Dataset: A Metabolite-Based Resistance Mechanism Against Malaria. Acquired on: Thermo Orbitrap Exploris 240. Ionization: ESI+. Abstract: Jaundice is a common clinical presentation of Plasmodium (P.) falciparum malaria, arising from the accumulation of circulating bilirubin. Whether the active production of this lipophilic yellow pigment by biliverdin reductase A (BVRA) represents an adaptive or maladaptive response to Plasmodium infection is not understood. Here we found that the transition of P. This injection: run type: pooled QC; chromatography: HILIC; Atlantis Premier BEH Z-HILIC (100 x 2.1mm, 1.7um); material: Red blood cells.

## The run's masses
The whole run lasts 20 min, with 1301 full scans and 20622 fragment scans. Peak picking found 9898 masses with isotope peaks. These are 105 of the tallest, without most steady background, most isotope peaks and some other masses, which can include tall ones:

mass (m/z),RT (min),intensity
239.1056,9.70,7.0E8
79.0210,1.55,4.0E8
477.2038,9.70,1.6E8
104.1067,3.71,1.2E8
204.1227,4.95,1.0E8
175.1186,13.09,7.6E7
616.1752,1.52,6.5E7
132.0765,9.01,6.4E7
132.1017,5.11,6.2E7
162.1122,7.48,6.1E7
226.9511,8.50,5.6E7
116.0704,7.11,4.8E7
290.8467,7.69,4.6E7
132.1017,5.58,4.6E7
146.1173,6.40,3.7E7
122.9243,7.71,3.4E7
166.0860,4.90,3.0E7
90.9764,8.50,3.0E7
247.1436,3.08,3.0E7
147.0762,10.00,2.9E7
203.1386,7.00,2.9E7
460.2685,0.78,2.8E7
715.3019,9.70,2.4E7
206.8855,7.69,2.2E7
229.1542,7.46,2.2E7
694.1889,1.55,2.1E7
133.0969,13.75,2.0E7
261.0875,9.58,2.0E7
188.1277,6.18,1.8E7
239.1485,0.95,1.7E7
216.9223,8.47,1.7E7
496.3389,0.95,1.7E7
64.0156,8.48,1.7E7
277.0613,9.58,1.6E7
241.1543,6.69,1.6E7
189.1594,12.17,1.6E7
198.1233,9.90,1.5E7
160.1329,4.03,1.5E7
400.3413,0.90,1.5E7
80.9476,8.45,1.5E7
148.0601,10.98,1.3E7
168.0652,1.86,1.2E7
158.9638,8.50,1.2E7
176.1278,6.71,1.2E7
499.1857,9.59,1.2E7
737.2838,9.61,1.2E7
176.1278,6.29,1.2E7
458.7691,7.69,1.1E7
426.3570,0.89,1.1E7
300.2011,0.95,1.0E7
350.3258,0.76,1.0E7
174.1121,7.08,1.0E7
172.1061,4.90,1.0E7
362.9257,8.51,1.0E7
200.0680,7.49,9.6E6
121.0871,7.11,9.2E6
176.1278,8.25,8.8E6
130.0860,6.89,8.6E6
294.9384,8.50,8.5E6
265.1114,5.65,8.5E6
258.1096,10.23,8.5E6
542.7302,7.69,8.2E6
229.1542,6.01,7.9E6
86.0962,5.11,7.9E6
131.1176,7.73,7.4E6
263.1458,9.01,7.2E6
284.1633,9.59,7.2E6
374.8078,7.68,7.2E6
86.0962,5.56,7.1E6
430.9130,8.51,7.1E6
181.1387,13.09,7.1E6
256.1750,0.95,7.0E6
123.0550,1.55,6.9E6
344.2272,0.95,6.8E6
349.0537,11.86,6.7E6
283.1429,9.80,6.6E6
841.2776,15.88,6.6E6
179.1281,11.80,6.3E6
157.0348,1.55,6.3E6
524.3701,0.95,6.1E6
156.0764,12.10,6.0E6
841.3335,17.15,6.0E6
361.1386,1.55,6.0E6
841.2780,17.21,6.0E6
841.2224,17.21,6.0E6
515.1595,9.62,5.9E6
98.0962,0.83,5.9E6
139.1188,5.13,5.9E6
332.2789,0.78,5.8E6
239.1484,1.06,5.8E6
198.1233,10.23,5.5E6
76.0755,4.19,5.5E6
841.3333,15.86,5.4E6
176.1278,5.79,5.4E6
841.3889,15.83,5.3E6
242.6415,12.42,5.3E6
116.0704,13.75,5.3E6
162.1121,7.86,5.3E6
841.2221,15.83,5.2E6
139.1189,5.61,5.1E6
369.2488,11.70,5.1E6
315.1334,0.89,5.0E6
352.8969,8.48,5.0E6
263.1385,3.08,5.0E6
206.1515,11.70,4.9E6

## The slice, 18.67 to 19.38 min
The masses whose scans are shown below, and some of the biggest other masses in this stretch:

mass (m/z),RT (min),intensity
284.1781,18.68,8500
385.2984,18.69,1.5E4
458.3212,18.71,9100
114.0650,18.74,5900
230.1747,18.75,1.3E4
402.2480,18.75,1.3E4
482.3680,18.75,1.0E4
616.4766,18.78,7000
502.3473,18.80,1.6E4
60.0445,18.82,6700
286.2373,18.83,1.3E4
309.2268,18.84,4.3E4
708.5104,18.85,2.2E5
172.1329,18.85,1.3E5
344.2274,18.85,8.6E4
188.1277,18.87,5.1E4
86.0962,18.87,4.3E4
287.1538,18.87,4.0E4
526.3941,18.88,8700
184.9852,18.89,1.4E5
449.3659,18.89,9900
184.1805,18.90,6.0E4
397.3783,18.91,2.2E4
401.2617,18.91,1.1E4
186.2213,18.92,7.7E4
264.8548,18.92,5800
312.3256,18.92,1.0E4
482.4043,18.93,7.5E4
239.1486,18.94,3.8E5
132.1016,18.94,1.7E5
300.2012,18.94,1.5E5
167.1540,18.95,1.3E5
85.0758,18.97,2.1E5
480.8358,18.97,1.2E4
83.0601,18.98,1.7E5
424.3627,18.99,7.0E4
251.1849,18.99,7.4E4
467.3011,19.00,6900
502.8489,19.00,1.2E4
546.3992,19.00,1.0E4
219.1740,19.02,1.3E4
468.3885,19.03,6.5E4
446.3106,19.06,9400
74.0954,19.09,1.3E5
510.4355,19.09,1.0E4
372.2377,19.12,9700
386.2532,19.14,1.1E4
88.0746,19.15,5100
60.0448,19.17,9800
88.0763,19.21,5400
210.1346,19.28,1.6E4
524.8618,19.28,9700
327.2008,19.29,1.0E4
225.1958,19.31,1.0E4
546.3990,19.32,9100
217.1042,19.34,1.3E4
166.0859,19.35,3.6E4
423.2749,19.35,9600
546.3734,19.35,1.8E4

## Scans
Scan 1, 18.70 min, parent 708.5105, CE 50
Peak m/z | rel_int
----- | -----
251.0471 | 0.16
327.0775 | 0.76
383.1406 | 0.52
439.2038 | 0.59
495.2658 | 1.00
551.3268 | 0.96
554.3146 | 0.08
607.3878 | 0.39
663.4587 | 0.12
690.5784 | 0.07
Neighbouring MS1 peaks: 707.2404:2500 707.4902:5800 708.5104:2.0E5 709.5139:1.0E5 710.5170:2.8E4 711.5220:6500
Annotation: Candidate ion formulas, none certain: C44H71NO4P+ 0.44.

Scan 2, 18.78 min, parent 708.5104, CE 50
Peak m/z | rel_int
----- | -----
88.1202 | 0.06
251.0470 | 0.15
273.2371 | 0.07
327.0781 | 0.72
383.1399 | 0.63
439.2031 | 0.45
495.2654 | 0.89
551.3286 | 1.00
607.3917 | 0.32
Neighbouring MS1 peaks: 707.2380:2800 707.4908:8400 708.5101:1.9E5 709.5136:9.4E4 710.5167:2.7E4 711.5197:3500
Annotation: Candidate ion formulas, none certain: C44H71NO4P+ 0.33.

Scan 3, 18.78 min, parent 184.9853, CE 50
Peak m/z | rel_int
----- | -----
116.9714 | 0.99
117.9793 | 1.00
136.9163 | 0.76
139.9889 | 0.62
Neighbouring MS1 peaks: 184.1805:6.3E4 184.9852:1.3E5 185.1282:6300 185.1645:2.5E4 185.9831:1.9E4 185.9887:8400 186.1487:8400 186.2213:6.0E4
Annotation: Reads as inorganic or metal-containing ion. (p = 0.65)

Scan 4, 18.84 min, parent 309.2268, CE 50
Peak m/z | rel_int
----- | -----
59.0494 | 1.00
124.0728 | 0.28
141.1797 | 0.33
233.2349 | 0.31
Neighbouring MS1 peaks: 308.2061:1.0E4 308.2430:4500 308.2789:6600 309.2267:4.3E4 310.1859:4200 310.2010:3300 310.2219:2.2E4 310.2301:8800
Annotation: Ion formula C15H33O6+; adduct and structure open. A better scan would help confirm this. (p = 0.91).
Annotated peaks:
- 59.0494 C3H7O+
Ranked candidates for C15H32O6 [M+H]+:
- PPG (5), CC(O)COC(C)COC(C)COC(C)COC(C)CO (0.12)
- none of these (0.88)

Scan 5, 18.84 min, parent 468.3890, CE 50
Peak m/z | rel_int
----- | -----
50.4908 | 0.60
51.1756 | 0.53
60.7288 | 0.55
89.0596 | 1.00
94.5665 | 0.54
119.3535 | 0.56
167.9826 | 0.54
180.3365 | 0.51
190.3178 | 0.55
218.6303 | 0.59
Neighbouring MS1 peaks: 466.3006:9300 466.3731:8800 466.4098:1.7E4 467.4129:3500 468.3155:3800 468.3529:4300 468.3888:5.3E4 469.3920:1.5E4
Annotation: Best ion formula, uncertain: C24H54NO7+. A better scan would help confirm this. Some main peaks are unassigned, so the spectrum may be mixed.

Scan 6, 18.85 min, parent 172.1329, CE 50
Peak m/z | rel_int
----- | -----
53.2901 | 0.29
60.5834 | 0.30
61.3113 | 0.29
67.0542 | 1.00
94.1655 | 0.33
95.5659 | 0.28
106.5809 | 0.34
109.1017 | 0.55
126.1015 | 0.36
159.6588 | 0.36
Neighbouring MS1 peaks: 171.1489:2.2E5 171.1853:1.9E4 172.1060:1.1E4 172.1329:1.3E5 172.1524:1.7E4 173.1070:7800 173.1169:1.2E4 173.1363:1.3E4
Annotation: Ion formula C9H18NO2+; adduct and structure open. Some main peaks are unassigned, so the spectrum may be mixed.

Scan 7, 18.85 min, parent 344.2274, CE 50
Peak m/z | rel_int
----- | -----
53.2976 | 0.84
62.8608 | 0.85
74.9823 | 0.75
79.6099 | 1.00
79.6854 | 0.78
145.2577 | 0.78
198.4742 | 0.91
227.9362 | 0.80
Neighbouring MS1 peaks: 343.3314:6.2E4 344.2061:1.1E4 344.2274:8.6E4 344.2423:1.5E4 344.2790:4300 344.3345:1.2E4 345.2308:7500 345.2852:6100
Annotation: Best ion formula, uncertain: C14H34NO8+. A better scan would help confirm this. Some main peaks are unassigned, so the spectrum may be mixed.

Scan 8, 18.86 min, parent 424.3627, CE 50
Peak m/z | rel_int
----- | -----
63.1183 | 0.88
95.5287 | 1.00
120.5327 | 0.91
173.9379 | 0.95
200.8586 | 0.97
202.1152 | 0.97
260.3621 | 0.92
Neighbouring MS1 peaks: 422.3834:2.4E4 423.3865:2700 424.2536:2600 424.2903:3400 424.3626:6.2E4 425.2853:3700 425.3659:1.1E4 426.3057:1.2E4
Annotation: Best ion formula, uncertain: C22H50NO6+. A better scan would help confirm this. Some main peaks are unassigned, so the spectrum may be mixed.

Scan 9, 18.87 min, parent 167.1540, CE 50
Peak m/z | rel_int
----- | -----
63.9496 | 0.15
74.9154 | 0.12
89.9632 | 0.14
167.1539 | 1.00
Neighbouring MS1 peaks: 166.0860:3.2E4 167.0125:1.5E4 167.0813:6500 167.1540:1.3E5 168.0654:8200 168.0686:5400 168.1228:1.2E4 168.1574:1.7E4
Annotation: Best ion formula, uncertain: C10H19N2+.

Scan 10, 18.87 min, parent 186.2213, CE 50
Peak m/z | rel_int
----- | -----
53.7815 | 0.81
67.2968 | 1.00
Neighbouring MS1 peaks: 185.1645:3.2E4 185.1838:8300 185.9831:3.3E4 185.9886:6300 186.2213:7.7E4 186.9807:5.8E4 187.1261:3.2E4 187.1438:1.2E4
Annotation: Ion formula C12H28N+; adduct and structure open. A better scan would help confirm this. Some main peaks are unassigned, so the spectrum may be mixed.

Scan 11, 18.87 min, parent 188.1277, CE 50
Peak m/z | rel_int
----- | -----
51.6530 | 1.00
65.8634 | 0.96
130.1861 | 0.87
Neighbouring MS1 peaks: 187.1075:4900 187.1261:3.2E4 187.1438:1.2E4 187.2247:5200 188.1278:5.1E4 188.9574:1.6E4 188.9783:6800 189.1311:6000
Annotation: Ion formula C9H18NO3+; adduct and structure open. A better scan would help confirm this. Some main peaks are unassigned, so the spectrum may be mixed.

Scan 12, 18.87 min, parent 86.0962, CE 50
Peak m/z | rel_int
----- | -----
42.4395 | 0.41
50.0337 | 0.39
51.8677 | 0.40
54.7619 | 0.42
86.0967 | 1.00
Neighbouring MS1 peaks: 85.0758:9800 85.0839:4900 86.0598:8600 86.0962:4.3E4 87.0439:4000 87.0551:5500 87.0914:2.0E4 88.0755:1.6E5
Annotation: Ion formula C5H12N+; adduct and structure open. A better scan would help confirm this. Some main peaks are unassigned, so the spectrum may be mixed.

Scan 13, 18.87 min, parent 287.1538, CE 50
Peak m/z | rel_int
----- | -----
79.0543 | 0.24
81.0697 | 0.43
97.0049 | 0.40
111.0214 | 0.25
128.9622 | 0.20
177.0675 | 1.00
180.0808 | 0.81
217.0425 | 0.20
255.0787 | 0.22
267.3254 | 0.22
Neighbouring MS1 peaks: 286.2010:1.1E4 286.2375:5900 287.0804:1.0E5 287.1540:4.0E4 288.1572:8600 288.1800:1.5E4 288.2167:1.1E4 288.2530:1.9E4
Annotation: Small ions: 81.0697 C6H9+, 79.0543 C6H7+. The spectrum may be mixed.

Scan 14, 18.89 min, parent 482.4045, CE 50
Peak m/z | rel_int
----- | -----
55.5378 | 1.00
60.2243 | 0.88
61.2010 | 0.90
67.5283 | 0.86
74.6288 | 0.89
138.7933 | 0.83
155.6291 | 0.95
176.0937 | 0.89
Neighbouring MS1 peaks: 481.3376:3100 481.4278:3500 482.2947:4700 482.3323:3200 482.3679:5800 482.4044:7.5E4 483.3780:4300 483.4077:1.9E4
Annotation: Best ion formula, uncertain: C25H56NO7+. A better scan would help confirm this. Some main peaks are unassigned, so the spectrum may be mixed.

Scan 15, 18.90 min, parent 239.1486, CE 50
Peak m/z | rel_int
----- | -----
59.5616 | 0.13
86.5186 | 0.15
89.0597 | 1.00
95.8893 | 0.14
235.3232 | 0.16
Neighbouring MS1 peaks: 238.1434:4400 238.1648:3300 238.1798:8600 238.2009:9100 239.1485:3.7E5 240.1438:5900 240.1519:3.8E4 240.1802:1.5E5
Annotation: Tentatively pentaethylene glycol, OCCOCCOCCOCCOCCO (C10H22O6, [M+H]+). A better scan would help confirm this. (p = 0.55).
Annotated peaks:
- 89.0597 C4H9O2+
Ranked candidates for C10H22O6 [M+H]+:
- pentaethylene glycol, OCCOCCOCCOCCOCCO (0.55)
- none of these (0.45)

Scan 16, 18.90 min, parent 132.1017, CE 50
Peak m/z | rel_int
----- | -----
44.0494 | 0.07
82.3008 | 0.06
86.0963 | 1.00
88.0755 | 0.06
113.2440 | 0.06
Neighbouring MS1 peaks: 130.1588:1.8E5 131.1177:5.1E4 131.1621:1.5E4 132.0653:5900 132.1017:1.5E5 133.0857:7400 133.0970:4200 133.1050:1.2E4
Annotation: Ion C6H14NO2+, likely [M+H]+ of C6H13NO2; structure open. (p = 0.84). Likely class: Carboxylic acids and derivatives.
Annotated peaks:
- 88.0755 C4H10NO+ (C2H4O lost)
- 86.0963 C5H12N+ (CH2O2 lost)
- 44.0494 C2H6N+ (C4H8O2 lost)
Ranked candidates for C6H13NO2 [M+H]+:
- Leucine, CC(C)CC(N)C(=O)O (0.30)
- Isoleucine, CCC(C)C(N)C(=O)O (0.04)
- none of these (0.66)

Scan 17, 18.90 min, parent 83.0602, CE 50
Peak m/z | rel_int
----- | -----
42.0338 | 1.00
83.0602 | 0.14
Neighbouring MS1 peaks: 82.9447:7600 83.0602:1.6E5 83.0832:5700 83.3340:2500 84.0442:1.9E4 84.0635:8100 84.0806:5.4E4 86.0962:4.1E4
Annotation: Ion formula C4H7N2+; adduct and structure open. A better scan would help confirm this. (p = 0.97).
Annotated peaks:
- 83.0602 C4H7N2+ (precursor)
- 42.0338 C2H4N+ (C2H3N lost)

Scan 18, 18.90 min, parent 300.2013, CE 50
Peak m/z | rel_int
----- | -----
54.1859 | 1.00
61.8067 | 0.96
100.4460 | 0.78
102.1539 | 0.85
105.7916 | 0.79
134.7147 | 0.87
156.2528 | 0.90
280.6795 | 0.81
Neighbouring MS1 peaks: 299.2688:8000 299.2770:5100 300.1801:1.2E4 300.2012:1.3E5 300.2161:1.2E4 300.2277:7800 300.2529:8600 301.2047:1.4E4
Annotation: Ion formula C12H30NO7+; adduct and structure open. A better scan would help confirm this. Some main peaks are unassigned, so the spectrum may be mixed.

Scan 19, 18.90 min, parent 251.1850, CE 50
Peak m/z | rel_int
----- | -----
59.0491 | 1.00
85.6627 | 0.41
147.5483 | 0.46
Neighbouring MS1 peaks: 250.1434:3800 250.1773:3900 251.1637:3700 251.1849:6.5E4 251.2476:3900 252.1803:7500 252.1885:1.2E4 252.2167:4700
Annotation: Tentatively Tetrapropylene glycol, CC(O)COC(C)COC(C)COC(C)CO (C12H26O5, [M+H]+). (p = 0.66). Likely class: Organooxygen compounds. A better scan would help confirm this.
Annotated peaks:
- 59.0491 C3H7O+
Ranked candidates for C12H26O5 [M+H]+:
- Tetrapropylene glycol, CC(O)COC(C)COC(C)COC(C)CO (0.66)
- CC(O)COC(C)COCC(C)OCC(C)O (0.03)
- none of these (0.31)

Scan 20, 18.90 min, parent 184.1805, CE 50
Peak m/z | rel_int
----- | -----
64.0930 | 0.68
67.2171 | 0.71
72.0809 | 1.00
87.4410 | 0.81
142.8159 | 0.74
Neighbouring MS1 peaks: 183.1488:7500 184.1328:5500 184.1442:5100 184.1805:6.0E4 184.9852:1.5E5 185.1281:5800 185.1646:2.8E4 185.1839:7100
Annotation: Best ion formula, uncertain: C10H22N3+. Some main peaks are unassigned, so the spectrum may be mixed.

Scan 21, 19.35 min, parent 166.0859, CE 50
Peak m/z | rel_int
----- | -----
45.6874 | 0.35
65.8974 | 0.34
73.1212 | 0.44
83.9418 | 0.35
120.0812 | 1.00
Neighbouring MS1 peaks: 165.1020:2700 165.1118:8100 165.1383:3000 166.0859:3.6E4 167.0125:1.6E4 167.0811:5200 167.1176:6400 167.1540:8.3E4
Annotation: Ion C9H12NO2+, likely [M+H]+ of C9H11NO2; structure open. Some main peaks are unassigned, so the spectrum may be mixed.

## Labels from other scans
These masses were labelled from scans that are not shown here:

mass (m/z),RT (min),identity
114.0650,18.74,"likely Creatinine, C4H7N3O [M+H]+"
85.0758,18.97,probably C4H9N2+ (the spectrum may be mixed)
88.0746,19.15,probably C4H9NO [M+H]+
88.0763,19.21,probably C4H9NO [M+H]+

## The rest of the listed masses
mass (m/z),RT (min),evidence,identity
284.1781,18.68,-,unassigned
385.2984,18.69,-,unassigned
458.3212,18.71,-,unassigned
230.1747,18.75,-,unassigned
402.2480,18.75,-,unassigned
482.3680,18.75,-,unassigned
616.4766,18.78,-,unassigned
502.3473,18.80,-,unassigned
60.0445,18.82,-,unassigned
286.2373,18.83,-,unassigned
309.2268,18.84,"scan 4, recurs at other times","probably C15H33O6+ (perhaps background, or a peak's tail)"
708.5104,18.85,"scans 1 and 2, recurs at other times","unassigned (perhaps background, or a peak's tail)"
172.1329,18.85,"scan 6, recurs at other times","probably C9H18NO2+ (the spectrum may be mixed) (perhaps background, or a peak's tail)"
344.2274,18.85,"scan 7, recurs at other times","tentatively C14H34NO8+ (the spectrum may be mixed) (perhaps background, or a peak's tail)"
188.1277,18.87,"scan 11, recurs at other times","probably C9H18NO3+ (the spectrum may be mixed) (perhaps background, or a peak's tail)"
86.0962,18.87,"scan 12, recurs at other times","probably C5H12N+ (the spectrum may be mixed) (perhaps background, or a peak's tail)"
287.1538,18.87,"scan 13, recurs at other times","unassigned (perhaps background, or a peak's tail)"
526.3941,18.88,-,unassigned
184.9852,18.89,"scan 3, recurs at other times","probably an inorganic or metal-containing ion (perhaps background, or a peak's tail)"
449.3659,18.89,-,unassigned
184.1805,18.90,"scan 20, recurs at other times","tentatively C10H22N3+ (the spectrum may be mixed) (perhaps background, or a peak's tail)"
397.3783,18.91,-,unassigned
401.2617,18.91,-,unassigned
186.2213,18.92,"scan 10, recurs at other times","probably C12H28N+ (the spectrum may be mixed) (perhaps background, or a peak's tail)"
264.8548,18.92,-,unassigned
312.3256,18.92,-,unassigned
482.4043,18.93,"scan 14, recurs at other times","tentatively C25H56NO7+ (the spectrum may be mixed) (perhaps background, or a peak's tail)"
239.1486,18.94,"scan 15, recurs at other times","tentatively pentaethylene glycol, C10H22O6 [M+H]+, usually a lab contaminant (perhaps background, or a peak's tail)"
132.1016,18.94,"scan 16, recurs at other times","probably C6H13NO2 [M+H]+ (perhaps background, or a peak's tail)"
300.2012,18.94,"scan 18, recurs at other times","probably C12H30NO7+ (the spectrum may be mixed) (perhaps background, or a peak's tail)"
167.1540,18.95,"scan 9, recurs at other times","tentatively C10H19N2+ (perhaps background, or a peak's tail)"
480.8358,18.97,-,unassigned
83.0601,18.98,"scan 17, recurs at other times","probably C4H7N2+ (perhaps background, or a peak's tail)"
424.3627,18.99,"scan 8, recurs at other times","tentatively C22H50NO6+ (the spectrum may be mixed) (perhaps background, or a peak's tail)"
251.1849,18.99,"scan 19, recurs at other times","tentatively Tetrapropylene glycol, C12H26O5 [M+H]+, usually a lab contaminant (perhaps background, or a peak's tail)"
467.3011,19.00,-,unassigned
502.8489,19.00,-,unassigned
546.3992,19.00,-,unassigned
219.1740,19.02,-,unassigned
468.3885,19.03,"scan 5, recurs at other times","tentatively C24H54NO7+ (the spectrum may be mixed) (perhaps background, or a peak's tail)"
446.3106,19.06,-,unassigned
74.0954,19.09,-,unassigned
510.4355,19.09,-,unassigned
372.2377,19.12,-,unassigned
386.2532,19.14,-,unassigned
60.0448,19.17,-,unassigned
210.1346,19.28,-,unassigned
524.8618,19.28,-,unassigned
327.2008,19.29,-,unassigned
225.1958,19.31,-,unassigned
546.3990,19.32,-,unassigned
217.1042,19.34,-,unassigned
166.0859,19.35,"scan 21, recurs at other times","probably C9H11NO2 [M+H]+ (the spectrum may be mixed) (perhaps background, or a peak's tail)"
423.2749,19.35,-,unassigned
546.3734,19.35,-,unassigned